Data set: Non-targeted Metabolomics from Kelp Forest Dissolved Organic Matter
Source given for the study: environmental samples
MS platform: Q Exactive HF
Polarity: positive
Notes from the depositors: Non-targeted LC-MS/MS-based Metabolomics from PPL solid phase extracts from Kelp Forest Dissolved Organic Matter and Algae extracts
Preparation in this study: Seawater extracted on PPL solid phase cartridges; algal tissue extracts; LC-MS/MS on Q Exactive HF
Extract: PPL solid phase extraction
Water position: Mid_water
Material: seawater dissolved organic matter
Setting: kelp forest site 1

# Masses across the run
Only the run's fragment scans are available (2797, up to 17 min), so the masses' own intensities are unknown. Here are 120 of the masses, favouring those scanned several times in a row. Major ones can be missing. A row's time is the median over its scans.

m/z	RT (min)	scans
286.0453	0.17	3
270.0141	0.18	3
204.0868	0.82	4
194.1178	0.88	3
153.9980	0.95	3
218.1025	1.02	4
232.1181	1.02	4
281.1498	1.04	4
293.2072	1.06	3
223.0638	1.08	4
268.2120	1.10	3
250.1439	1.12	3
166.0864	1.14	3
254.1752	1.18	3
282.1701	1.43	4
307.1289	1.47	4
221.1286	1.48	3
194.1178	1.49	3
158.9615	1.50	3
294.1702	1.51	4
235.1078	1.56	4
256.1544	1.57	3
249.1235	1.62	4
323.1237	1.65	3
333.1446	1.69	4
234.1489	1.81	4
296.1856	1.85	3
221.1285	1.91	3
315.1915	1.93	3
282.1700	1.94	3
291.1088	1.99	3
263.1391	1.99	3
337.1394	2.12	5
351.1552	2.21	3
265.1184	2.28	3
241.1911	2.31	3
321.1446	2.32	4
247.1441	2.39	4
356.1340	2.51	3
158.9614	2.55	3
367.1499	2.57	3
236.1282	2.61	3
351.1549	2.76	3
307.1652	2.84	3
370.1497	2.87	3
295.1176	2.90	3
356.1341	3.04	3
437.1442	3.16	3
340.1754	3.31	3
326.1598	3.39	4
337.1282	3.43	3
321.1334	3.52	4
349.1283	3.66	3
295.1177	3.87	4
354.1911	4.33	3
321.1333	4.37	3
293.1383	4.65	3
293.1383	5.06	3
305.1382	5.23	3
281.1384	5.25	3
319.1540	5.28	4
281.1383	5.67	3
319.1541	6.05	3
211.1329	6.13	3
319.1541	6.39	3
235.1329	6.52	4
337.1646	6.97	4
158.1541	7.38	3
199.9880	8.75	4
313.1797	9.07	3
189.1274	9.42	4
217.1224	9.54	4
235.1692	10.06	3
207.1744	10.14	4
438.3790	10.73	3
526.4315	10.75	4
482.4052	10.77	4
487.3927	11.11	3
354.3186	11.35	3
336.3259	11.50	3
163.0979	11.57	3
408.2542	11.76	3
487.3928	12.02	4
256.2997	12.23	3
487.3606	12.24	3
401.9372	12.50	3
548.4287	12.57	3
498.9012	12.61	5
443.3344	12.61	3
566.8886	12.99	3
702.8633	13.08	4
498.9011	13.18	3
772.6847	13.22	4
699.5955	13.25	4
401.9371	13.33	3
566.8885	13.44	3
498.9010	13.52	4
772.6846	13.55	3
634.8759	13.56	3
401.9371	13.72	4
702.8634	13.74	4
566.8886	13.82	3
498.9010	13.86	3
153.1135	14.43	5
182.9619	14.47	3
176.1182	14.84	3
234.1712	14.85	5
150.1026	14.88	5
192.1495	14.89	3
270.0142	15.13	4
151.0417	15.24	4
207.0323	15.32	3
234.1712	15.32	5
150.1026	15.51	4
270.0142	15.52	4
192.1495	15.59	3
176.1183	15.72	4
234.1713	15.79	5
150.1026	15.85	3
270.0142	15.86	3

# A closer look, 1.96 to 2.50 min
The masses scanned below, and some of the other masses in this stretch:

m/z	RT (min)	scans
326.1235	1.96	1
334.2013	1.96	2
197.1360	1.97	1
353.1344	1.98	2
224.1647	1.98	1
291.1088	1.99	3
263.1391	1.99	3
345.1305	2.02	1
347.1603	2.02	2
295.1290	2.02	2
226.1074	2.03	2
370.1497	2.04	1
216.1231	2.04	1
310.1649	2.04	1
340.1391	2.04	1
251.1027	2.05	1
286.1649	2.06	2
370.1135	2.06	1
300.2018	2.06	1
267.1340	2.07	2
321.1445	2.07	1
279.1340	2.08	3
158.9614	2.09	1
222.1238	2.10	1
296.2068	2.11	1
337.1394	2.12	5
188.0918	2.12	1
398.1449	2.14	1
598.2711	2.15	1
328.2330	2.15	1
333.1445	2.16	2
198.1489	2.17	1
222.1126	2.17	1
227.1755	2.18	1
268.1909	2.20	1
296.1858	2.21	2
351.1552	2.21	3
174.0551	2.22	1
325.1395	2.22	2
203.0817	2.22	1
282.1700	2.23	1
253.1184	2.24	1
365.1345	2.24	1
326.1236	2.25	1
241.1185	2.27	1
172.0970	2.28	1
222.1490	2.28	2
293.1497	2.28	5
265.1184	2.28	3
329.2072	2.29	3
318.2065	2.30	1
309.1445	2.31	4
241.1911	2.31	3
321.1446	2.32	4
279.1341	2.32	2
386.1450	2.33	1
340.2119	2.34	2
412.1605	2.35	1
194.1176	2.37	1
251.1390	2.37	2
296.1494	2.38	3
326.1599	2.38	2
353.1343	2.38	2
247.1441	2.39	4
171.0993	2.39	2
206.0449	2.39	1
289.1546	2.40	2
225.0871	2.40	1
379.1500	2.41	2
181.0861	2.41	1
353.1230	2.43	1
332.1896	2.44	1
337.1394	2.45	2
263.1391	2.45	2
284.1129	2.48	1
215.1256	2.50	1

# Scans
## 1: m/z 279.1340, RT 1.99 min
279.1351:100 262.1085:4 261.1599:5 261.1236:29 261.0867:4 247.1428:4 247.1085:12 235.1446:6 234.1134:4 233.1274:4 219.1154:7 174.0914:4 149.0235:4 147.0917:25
Composition C14H19N2O4+; not identified further.
Peaks:
- m/z 279.1351 C14H19N2O4+ (precursor)
- m/z 262.1085 C14H16NO4+ (NH3 lost)
- m/z 261.1236 C14H17N2O3+ (H2O lost)
- m/z 247.1085 C13H15N2O3+ (CH4O lost)
- m/z 235.1446 C13H19N2O2+ (CO2 lost)
- m/z 234.1134 C13H16NO3+ (CH3NO lost)
- m/z 174.0914 C11H12NO+
- m/z 149.0235 C8H5O3+
- m/z 147.0917 C9H11N2+

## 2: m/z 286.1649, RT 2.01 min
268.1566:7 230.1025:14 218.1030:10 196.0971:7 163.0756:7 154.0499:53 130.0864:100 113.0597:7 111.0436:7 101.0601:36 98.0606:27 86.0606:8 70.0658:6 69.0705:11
Composition C14H24NO5+; not identified further.
Peaks:
- m/z 230.1025 C10H16NO5+ (C4H8 lost)
- m/z 218.1030 C9H16NO5+ (C5H8 lost)
- m/z 196.0971 C10H14NO3+ (C4H10O2 lost)
- m/z 154.0499 C7H8NO3+
- m/z 130.0864 C6H12NO2+
- m/z 113.0597 C6H9O2+
- m/z 111.0436 C6H7O2+
- m/z 101.0601 C5H9O2+
- m/z 98.0606 C5H8NO+
- m/z 86.0606 C4H8NO+
- m/z 70.0658 C4H8N+
- m/z 69.0705 C5H9+

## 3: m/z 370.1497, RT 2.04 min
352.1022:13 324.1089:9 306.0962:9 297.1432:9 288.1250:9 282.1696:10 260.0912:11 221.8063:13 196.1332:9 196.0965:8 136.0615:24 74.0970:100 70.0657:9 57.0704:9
Best ion formula, uncertain: C17H24NO8+.
Peaks:
- m/z 324.1089 C15H18NO7+ (C2H6O lost)
- m/z 196.1332 C11H18NO2+
- m/z 196.0965 C10H14NO3+
- m/z 136.0615 C4H10NO4+
- m/z 74.0970 C4H12N+
- m/z 70.0657 C4H8N+
- m/z 57.0704 C4H9+

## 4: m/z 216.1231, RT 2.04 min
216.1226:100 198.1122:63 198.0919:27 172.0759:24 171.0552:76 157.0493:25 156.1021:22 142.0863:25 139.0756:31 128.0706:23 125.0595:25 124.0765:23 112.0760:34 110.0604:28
Composition C10H18NO4+; not identified further.
Peaks:
- m/z 216.1226 C10H18NO4+ (precursor)
- m/z 198.1122 C10H16NO3+ (H2O lost)
- m/z 157.0493 C7H9O4+ (C3H9N lost)
- m/z 156.1021 C8H14NO2+ (C2H4O2 lost)
- m/z 142.0863 C7H12NO2+ (C3H6O2 lost)
- m/z 139.0756 C8H11O2+ (C2H7NO2 lost)
- m/z 128.0706 C6H10NO2+ (C4H8O2 lost)
- m/z 125.0595 C7H9O2+ (C3H9NO2 lost)
- m/z 124.0765 C7H10NO+ (C3H8O3 lost)
- m/z 112.0760 C6H10NO+
- m/z 110.0604 C6H8NO+

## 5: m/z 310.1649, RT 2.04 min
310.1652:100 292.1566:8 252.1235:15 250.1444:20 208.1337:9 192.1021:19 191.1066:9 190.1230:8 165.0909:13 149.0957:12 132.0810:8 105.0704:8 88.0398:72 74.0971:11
Composition C16H24NO5+; not identified further.
Peaks:
- m/z 310.1652 C16H24NO5+ (precursor)
- m/z 252.1235 C13H18NO4+ (C3H6O lost)
- m/z 250.1444 C14H20NO3+ (C2H4O2 lost)
- m/z 208.1337 C12H18NO2+
- m/z 192.1021 C11H14NO2+
- m/z 191.1066 C12H15O2+
- m/z 190.1230 C12H16NO+
- m/z 165.0909 C10H13O2+
- m/z 149.0957 C10H13O+
- m/z 132.0810 C9H10N+
- m/z 105.0704 C8H9+
- m/z 88.0398 C3H6NO2+
- m/z 74.0971 C4H12N+

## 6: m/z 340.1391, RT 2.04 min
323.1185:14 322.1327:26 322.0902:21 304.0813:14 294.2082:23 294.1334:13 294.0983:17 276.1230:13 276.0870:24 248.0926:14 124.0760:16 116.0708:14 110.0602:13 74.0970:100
Composition C16H22NO7+; not identified further.
Peaks:
- m/z 294.0983 C14H16NO6+ (C2H6O lost)
- m/z 276.1230 C15H18NO4+ (CH2O2 + H2O lost)
- m/z 276.0870 C14H14NO5+
- m/z 248.0926 C13H14NO4+ (C3H8O3 lost)
- m/z 124.0760 C7H10NO+
- m/z 116.0708 C5H10NO2+
- m/z 110.0602 C6H8NO+
- m/z 74.0970 C4H12N+

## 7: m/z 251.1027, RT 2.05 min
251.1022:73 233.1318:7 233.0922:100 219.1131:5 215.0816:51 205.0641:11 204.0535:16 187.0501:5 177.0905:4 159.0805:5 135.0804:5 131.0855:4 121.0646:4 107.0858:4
Composition C12H15N2O4+; not identified further.
Peaks:
- m/z 251.1022 C12H15N2O4+ (precursor)
- m/z 233.0922 C12H13N2O3+ (H2O lost)
- m/z 215.0816 C12H11N2O2+ (2 H2O lost)
- m/z 204.0535 C10H8N2O3+•
- m/z 187.0501 C10H7N2O2+
- m/z 159.0805 C11H11O+ (CH4N2O3 lost)
- m/z 135.0804 C9H11O+
- m/z 107.0858 C8H11+

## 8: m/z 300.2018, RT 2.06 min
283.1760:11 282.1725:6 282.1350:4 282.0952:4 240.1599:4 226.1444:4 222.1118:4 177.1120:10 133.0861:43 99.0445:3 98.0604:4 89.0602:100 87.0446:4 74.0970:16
Best structure, with high confidence: Hexaethylene glycol, OCCOCCOCCOCCOCCOCCO (C12H26O7, [M+NH4]+). Class: Organooxygen compounds.
Peaks:
- m/z 283.1760 C12H27O7+ (NH3 lost)
- m/z 133.0861 C6H13O3+ (piece *CCOCCOCCO)
- m/z 89.0602 C4H9O2+ (piece *CCOCCO)
- m/z 87.0446 C4H7O2+
Candidates for C12H26O7 [M+NH4]+, with the chance of each:
- Hexaethylene glycol, OCCOCCOCCOCCOCCOCCO (90%)
- something else (10%)

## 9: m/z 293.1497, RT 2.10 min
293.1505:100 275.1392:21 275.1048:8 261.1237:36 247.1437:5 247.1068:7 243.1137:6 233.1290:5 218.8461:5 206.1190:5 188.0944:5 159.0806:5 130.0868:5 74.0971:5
Composition C15H21N2O4+; not identified further.
Peaks:
- m/z 293.1505 C15H21N2O4+ (precursor)
- m/z 275.1392 C15H19N2O3+ (H2O lost)
- m/z 261.1237 C14H17N2O3+ (CH4O lost)
- m/z 243.1137 C14H15N2O2+
- m/z 233.1290 C13H17N2O2+ (C2H4O2 lost)
- m/z 206.1190 C12H16NO2+ (C3H5NO2 lost)
- m/z 188.0944 C11H12N2O+•
- m/z 159.0806 C11H11O+
- m/z 130.0868 C6H12NO2+
- m/z 74.0971 C4H12N+

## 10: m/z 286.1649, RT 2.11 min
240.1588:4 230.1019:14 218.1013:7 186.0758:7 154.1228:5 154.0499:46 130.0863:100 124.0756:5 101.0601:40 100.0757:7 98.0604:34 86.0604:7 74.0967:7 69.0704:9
Composition C14H24NO5+; not identified further.
Peaks:
- m/z 186.0758 C8H12NO4+
- m/z 154.1228 C9H16NO+
- m/z 154.0499 C7H8NO3+
- m/z 130.0863 C6H12NO2+
- m/z 124.0756 C7H10NO+
- m/z 101.0601 C5H9O2+
- m/z 100.0757 C5H10NO+
- m/z 98.0604 C5H8NO+
- m/z 86.0604 C4H8NO+
- m/z 74.0967 C4H12N+
- m/z 69.0704 C5H9+

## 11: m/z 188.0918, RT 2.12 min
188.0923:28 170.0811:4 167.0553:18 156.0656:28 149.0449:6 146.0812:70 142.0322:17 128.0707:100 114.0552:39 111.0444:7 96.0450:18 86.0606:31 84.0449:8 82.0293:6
Composition C8H14NO4+; not identified further. Class: Organooxygen compounds.
Peaks:
- m/z 188.0923 C8H14NO4+ (precursor)
- m/z 170.0811 C8H12NO3+ (H2O lost)
- m/z 156.0656 C7H10NO3+ (CH4O lost)
- m/z 146.0812 C6H12NO3+ (C2H2O lost)
- m/z 128.0707 C6H10NO2+ (C2H4O2 lost)
- m/z 114.0552 C5H8NO2+ (C3H6O2 lost)
- m/z 111.0444 C6H7O2+ (C2H7NO2 lost)
- m/z 96.0450 C5H6NO+ (C3H8O3 lost)
- m/z 86.0606 C4H8NO+
- m/z 84.0449 C4H6NO+
- m/z 82.0293 C4H4NO+

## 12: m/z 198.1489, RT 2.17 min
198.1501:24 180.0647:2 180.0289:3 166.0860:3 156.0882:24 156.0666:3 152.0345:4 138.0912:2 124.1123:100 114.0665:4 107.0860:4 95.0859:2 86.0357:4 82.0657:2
Composition C11H20NO2+; not identified further.
Peaks:
- m/z 198.1501 C11H20NO2+ (precursor)
- m/z 124.1123 C8H14N+ (C3H6O2 lost)

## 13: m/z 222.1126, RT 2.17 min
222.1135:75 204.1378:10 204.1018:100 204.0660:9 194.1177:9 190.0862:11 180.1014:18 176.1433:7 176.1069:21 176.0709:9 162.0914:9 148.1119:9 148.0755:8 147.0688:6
Ion C12H16NO3+, likely [M+H]+ of C12H15NO3; structure open.
Peaks:
- m/z 222.1135 C12H16NO3+ (precursor)
- m/z 204.1018 C12H14NO2+ (H2O lost)
- m/z 194.1177 C11H16NO2+ (CO lost)
- m/z 190.0862 C11H12NO2+ (CH4O lost)
- m/z 176.1069 C11H14NO+ (CH2O2 lost)
- m/z 176.0709 C10H10NO2+ (C2H6O lost)
- m/z 162.0914 C10H12NO+ (C2H4O2 lost)
- m/z 148.1119 C10H14N+ (C2H2O3 lost)
- m/z 148.0755 C9H10NO+ (C3H6O2 lost)

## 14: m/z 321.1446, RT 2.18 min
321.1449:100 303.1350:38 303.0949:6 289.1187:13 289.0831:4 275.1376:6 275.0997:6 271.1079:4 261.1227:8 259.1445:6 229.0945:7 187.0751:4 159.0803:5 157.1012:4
Composition C16H21N2O5+; not identified further.
Peaks:
- m/z 321.1449 C16H21N2O5+ (precursor)
- m/z 303.1350 C16H19N2O4+ (H2O lost)
- m/z 289.1187 C15H17N2O4+ (CH4O lost)
- m/z 271.1079 C15H15N2O3+
- m/z 259.1445 C15H19N2O2+ (CH2O3 lost)
- m/z 229.0945 C10H15NO5+•
- m/z 187.0751 C12H11O2+
- m/z 159.0803 C11H11O+
- m/z 157.1012 C12H13+

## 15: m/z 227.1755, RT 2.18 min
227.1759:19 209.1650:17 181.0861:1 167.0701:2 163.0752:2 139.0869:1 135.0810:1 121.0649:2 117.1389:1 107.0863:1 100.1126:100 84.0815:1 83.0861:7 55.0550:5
Composition C12H23N2O2+; not identified further.
Peaks:
- m/z 227.1759 C12H23N2O2+ (precursor)
- m/z 209.1650 C12H21N2O+ (H2O lost)
- m/z 100.1126 C6H14N+
- m/z 83.0861 C6H11+
- m/z 55.0550 C4H7+

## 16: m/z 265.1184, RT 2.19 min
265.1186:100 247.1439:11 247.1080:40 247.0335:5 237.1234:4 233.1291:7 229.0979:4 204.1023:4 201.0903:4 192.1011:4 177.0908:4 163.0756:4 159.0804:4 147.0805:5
Composition C13H17N2O4+; not identified further.
Peaks:
- m/z 265.1186 C13H17N2O4+ (precursor)
- m/z 247.1080 C13H15N2O3+ (H2O lost)
- m/z 237.1234 C12H17N2O3+ (CO lost)
- m/z 229.0979 C13H13N2O2+ (2 H2O lost)
- m/z 204.1023 C12H14NO2+ (CH3NO2 lost)
- m/z 177.0908 C11H13O2+ (C2H4N2O2 lost)
- m/z 163.0756 C10H11O2+
- m/z 159.0804 C11H11O+
- m/z 147.0805 C10H11O+

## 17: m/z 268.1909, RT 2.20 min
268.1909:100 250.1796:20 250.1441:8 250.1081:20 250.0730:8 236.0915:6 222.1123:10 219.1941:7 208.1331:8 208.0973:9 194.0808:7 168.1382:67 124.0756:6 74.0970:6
Composition C15H26NO3+; not identified further.
Peaks:
- m/z 268.1909 C15H26NO3+ (precursor)
- m/z 208.1331 C12H18NO2+ (C3H8O lost)
- m/z 168.1382 C10H18NO+
- m/z 124.0756 C7H10NO+
- m/z 74.0970 C4H12N+

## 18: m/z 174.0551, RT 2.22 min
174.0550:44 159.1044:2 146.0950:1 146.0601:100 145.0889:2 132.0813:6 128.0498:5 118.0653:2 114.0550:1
Composition C10H8NO2+; not identified further.
Peaks:
- m/z 174.0550 C10H8NO2+ (precursor)
- m/z 146.0601 C9H8NO+ (CO lost)
- m/z 128.0498 C9H6N+ (CH2O2 lost)

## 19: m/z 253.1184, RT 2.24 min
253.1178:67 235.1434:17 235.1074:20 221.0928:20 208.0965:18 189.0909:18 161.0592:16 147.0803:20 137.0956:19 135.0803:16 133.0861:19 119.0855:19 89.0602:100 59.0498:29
Composition C12H17N2O4+; not identified further.
Peaks:
- m/z 253.1178 C12H17N2O4+ (precursor)
- m/z 235.1074 C12H15N2O3+ (H2O lost)
- m/z 221.0928 C11H13N2O3+ (CH4O lost)
- m/z 208.0965 C11H14NO3+ (CH3NO lost)
- m/z 161.0592 C10H9O2+ (C2H8N2O2 lost)
- m/z 147.0803 C10H11O+
- m/z 137.0956 C9H13O+
- m/z 135.0803 C9H11O+
- m/z 133.0861 C6H13O3+
- m/z 119.0855 C9H11+
- m/z 89.0602 C4H9O2+
- m/z 59.0498 C3H7O+
Candidates for C12H16N2O4 [M+H]+, with the chance of each:
- CN1C(=O)NC(=O)C(C)(C2=CC(O)CCC2)C1=O (23%)
- 3-Hydroxyhexobarbital, CN1C(=O)N(O)C(=O)C(C)(C2=CCCCC2)C1=O (11%)
- CCC1(C2=CC(O)CCC2)C(=O)NC(=O)NC1=O (9%)
- CC1C(C)C2(C)OC1(C)C1C(=O)OC(=O)C12N=N (5%)
- something else (52%)

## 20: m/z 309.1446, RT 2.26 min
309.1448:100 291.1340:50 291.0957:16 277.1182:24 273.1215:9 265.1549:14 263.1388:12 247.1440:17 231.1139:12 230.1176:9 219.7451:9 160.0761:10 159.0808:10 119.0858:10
Composition C15H21N2O5+; not identified further.
Peaks:
- m/z 309.1448 C15H21N2O5+ (precursor)
- m/z 291.1340 C15H19N2O4+ (H2O lost)
- m/z 277.1182 C14H17N2O4+ (CH4O lost)
- m/z 265.1549 C14H21N2O3+ (CO2 lost)
- m/z 263.1388 C14H19N2O3+ (CH2O2 lost)
- m/z 247.1440 C14H19N2O2+ (CH2O3 lost)
- m/z 231.1139 C13H15N2O2+ (C2H6O3 lost)
- m/z 230.1176 C14H16NO2+ (CH5NO3 lost)
- m/z 160.0761 C10H10NO+
- m/z 159.0808 C11H11O+
- m/z 119.0858 C9H11+

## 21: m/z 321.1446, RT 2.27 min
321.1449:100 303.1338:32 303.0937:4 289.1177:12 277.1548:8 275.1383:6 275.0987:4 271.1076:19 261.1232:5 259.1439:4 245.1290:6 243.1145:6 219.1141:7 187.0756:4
Composition C16H21N2O5+; not identified further.
Peaks:
- m/z 321.1449 C16H21N2O5+ (precursor)
- m/z 303.1338 C16H19N2O4+ (H2O lost)
- m/z 277.1548 C15H21N2O3+ (CO2 lost)
- m/z 271.1076 C15H15N2O3+
- m/z 261.1232 C14H17N2O3+ (C2H4O2 lost)
- m/z 259.1439 C15H19N2O2+ (CH2O3 lost)
- m/z 245.1290 C14H17N2O2+ (C2H4O3 lost)
- m/z 219.1141 C12H15N2O2+
- m/z 187.0756 C12H11O2+

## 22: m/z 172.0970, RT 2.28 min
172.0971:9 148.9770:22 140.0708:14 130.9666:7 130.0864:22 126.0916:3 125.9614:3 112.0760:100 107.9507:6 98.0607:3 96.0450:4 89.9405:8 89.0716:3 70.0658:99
Composition C8H14NO3+; not identified further.
Peaks:
- m/z 172.0971 C8H14NO3+ (precursor)
- m/z 140.0708 C7H10NO2+ (CH4O lost)
- m/z 130.0864 C6H12NO2+ (C2H2O lost)
- m/z 112.0760 C6H10NO+ (C2H4O2 lost)
- m/z 96.0450 C5H6NO+ (C3H8O2 lost)
- m/z 70.0658 C4H8N+

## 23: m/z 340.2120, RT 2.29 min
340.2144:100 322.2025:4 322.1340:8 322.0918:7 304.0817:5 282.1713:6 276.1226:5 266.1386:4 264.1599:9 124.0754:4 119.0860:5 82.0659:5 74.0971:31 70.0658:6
Composition C18H30NO5+; not identified further.
Peaks:
- m/z 340.2144 C18H30NO5+ (precursor)
- m/z 322.2025 C18H28NO4+ (H2O lost)
- m/z 282.1713 C15H24NO4+ (C3H6O lost)
- m/z 266.1386 C14H20NO4+ (C4H10O lost)
- m/z 264.1599 C15H22NO3+ (C3H8O2 lost)
- m/z 124.0754 C7H10NO+
- m/z 119.0860 C9H11+
- m/z 82.0659 C5H8N+
- m/z 74.0971 C4H12N+
- m/z 70.0658 C4H8N+

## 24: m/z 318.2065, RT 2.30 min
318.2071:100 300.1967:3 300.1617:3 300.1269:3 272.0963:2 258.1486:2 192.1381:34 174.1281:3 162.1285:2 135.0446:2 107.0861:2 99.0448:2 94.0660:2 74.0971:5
Composition C19H28NO3+; not identified further.
Peaks:
- m/z 318.2071 C19H28NO3+ (precursor)
- m/z 300.1967 C19H26NO2+ (H2O lost)
- m/z 258.1486 C16H20NO2+ (C3H8O lost)
- m/z 192.1381 C12H18NO+
- m/z 174.1281 C12H16N+
- m/z 162.1285 C11H16N+
- m/z 135.0446 C8H7O2+
- m/z 107.0861 C8H11+
- m/z 99.0448 C5H7O2+
- m/z 94.0660 C6H8N+
- m/z 74.0971 C4H12N+

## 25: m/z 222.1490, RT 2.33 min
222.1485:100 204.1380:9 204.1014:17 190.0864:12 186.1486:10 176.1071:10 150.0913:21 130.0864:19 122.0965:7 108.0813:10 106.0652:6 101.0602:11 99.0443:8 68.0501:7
Composition C13H20NO2+; not identified further.
Peaks:
- m/z 222.1485 C13H20NO2+ (precursor)
- m/z 204.1380 C13H18NO+ (H2O lost)
- m/z 176.1071 C11H14NO+ (C2H6O lost)
- m/z 150.0913 C9H12NO+ (C4H8O lost)
- m/z 130.0864 C6H12NO2+ (C7H8 lost)
- m/z 122.0965 C8H12N+
- m/z 108.0813 C7H10N+
- m/z 106.0652 C7H8N+
- m/z 101.0602 C5H9O2+
- m/z 99.0443 C5H7O2+
- m/z 68.0501 C4H6N+

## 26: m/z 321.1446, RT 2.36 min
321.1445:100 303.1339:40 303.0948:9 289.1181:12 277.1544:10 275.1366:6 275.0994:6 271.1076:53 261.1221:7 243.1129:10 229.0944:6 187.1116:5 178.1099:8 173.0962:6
Composition C16H21N2O5+; not identified further.
Peaks:
- m/z 321.1445 C16H21N2O5+ (precursor)
- m/z 303.1339 C16H19N2O4+ (H2O lost)
- m/z 271.1076 C15H15N2O3+
- m/z 243.1129 C14H15N2O2+ (C2H6O3 lost)
- m/z 229.0944 C10H15NO5+•
- m/z 187.1116 C13H15O+
- m/z 178.1099 C10H14N2O+•
- m/z 173.0962 C12H13O+

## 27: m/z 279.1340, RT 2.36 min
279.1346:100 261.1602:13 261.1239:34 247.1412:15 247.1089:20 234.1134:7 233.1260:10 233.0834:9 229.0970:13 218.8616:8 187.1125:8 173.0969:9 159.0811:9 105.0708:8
Best ion formula, uncertain: C14H19N2O4+.
Peaks:
- m/z 279.1346 C14H19N2O4+ (precursor)
- m/z 261.1239 C14H17N2O3+ (H2O lost)
- m/z 247.1089 C13H15N2O3+ (CH4O lost)
- m/z 234.1134 C13H16NO3+ (CH3NO lost)
- m/z 229.0970 C13H13N2O2+
- m/z 187.1125 C13H15O+ (CH4N2O3 lost)
- m/z 173.0969 C12H13O+
- m/z 159.0811 C11H11O+
- m/z 105.0708 C8H9+

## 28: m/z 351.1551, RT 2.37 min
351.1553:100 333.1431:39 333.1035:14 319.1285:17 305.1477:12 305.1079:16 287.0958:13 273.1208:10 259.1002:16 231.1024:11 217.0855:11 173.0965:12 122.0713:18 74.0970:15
Best ion formula, uncertain: C17H23N2O6+.

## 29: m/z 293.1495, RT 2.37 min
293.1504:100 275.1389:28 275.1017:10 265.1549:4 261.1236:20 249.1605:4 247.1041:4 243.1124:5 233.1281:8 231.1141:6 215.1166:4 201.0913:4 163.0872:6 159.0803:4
Ion C15H21N2O4+, likely [M+H]+ of C15H20N2O4; structure open.
Peaks:
- m/z 293.1504 C15H21N2O4+ (precursor)
- m/z 275.1389 C15H19N2O3+ (H2O lost)
- m/z 265.1549 C14H21N2O3+ (CO lost)
- m/z 261.1236 C14H17N2O3+ (CH4O lost)
- m/z 249.1605 C14H21N2O2+ (CO2 lost)
- m/z 233.1281 C13H17N2O2+ (C2H4O2 lost)
- m/z 231.1141 C13H15N2O2+ (C2H6O2 lost)
- m/z 201.0913 C13H13O2+ (C2H8N2O2 lost)
- m/z 163.0872 C9H11N2O+
- m/z 159.0803 C11H11O+

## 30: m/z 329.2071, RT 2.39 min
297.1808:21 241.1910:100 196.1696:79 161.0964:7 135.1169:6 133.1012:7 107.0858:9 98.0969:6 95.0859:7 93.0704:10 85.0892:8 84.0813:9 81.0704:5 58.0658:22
Best ion formula, uncertain: C16H29N2O5+. Another ion of the same compound would help confirm this.
Peaks:
- m/z 297.1808 C15H25N2O4+ (CH4O lost)
- m/z 241.1910 C13H25N2O2+ (C3H4O3 lost)
- m/z 196.1696 C12H22NO+
- m/z 161.0964 C11H13O+
- m/z 135.1169 C10H15+
- m/z 133.1012 C10H13+
- m/z 107.0858 C8H11+
- m/z 98.0969 C6H12N+
- m/z 95.0859 C7H11+
- m/z 93.0704 C7H9+
- m/z 84.0813 C5H10N+
- m/z 81.0704 C6H9+
- m/z 58.0658 C3H8N+

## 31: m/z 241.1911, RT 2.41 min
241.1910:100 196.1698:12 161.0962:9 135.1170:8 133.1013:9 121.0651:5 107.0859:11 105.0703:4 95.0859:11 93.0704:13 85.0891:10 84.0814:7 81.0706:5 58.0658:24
Best ion formula, uncertain: C13H25N2O2+. Another ion of the same compound would help confirm this.
Peaks:
- m/z 241.1910 C13H25N2O2+ (precursor)
- m/z 196.1698 C12H22NO+ (CH3NO lost)
- m/z 135.1170 C10H15+
- m/z 133.1013 C10H13+
- m/z 121.0651 C8H9O+
- m/z 107.0859 C8H11+
- m/z 105.0703 C8H9+
- m/z 95.0859 C7H11+
- m/z 93.0704 C7H9+
- m/z 84.0814 C5H10N+
- m/z 81.0706 C6H9+
- m/z 58.0658 C3H8N+

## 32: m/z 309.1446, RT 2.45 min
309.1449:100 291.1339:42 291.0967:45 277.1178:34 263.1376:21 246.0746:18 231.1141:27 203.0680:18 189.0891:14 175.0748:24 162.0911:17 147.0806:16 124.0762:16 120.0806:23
Best ion formula, uncertain: C15H21N2O5+.
Peaks:
- m/z 309.1449 C15H21N2O5+ (precursor)
- m/z 291.1339 C15H19N2O4+ (H2O lost)
- m/z 231.1141 C13H15N2O2+ (C2H6O3 lost)
- m/z 162.0911 C10H12NO+
- m/z 147.0806 C10H11O+
- m/z 124.0762 C7H10NO+
- m/z 120.0806 C8H10N+

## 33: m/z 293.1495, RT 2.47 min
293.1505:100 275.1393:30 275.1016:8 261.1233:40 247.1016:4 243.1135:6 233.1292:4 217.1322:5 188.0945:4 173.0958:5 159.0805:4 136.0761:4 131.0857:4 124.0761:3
Composition C15H21N2O4+; not identified further.
Peaks:
- m/z 293.1505 C15H21N2O4+ (precursor)
- m/z 275.1393 C15H19N2O3+ (H2O lost)
- m/z 261.1233 C14H17N2O3+ (CH4O lost)
- m/z 243.1135 C14H15N2O2+
- m/z 233.1292 C13H17N2O2+ (C2H4O2 lost)
- m/z 173.0958 C12H13O+
- m/z 159.0805 C11H11O+
- m/z 136.0761 C8H10NO+
- m/z 131.0857 C10H11+
- m/z 124.0761 C7H10NO+

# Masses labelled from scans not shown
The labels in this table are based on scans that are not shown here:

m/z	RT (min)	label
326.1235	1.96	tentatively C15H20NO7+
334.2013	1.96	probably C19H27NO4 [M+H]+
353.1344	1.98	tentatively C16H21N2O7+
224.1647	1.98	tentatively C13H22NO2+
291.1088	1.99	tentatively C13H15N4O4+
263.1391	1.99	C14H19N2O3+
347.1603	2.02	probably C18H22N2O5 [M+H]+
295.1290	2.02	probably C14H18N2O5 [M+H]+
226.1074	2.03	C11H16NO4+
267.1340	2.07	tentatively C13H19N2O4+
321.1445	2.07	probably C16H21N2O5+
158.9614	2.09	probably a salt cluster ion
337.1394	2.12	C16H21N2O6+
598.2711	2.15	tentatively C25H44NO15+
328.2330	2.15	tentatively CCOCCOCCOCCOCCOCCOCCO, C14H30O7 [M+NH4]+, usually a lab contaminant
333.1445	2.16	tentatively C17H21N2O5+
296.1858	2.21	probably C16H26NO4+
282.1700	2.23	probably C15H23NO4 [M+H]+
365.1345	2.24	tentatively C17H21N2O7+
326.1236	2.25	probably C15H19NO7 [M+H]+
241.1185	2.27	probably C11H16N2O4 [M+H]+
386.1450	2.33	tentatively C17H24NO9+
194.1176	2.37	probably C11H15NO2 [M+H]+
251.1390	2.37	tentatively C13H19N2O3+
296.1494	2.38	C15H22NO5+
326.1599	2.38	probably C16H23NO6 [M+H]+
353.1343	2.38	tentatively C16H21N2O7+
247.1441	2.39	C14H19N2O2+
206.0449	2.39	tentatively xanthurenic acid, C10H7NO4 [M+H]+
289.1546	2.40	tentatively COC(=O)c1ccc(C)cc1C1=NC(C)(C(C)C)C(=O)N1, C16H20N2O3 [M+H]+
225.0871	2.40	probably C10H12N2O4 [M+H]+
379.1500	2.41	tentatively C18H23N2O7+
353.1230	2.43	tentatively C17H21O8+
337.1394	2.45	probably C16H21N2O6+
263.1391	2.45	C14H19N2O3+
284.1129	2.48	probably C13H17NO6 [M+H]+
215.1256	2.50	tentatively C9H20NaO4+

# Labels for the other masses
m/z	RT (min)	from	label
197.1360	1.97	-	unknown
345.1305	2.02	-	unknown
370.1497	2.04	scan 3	tentatively C17H24NO8+
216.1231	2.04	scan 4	C10H18NO4+
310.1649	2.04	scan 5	C16H24NO5+
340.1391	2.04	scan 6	C16H22NO7+
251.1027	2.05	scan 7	C12H15N2O4+
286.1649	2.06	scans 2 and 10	C14H24NO5+
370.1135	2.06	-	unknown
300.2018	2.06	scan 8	Hexaethylene glycol, C12H26O7 [M+NH4]+, usually a lab contaminant
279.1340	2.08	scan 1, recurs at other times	C14H19N2O4+ (perhaps background, or a peak's tail)
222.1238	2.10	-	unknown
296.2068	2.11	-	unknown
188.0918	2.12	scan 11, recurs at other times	C8H14NO4+ (perhaps background, or a peak's tail)
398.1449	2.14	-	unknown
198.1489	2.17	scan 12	C11H20NO2+
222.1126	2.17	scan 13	probably C12H15NO3 [M+H]+
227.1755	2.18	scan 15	C12H23N2O2+
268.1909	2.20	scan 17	C15H26NO3+
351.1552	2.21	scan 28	tentatively C17H23N2O6+
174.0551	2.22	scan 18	C10H8NO2+
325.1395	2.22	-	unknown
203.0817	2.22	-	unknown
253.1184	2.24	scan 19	C12H17N2O4+
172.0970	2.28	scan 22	C8H14NO3+
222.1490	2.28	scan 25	C13H20NO2+
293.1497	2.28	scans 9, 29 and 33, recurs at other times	probably C15H20N2O4 [M+H]+ (perhaps background, or a peak's tail)
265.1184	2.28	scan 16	C13H17N2O4+
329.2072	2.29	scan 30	tentatively C16H29N2O5+
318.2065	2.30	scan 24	C19H28NO3+
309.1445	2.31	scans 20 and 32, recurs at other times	C15H21N2O5+ (perhaps background, or a peak's tail)
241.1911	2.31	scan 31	tentatively C13H25N2O2+
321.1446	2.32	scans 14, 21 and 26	C16H21N2O5+
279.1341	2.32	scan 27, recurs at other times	tentatively C14H19N2O4+ (perhaps background, or a peak's tail)
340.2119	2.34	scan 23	C18H30NO5+
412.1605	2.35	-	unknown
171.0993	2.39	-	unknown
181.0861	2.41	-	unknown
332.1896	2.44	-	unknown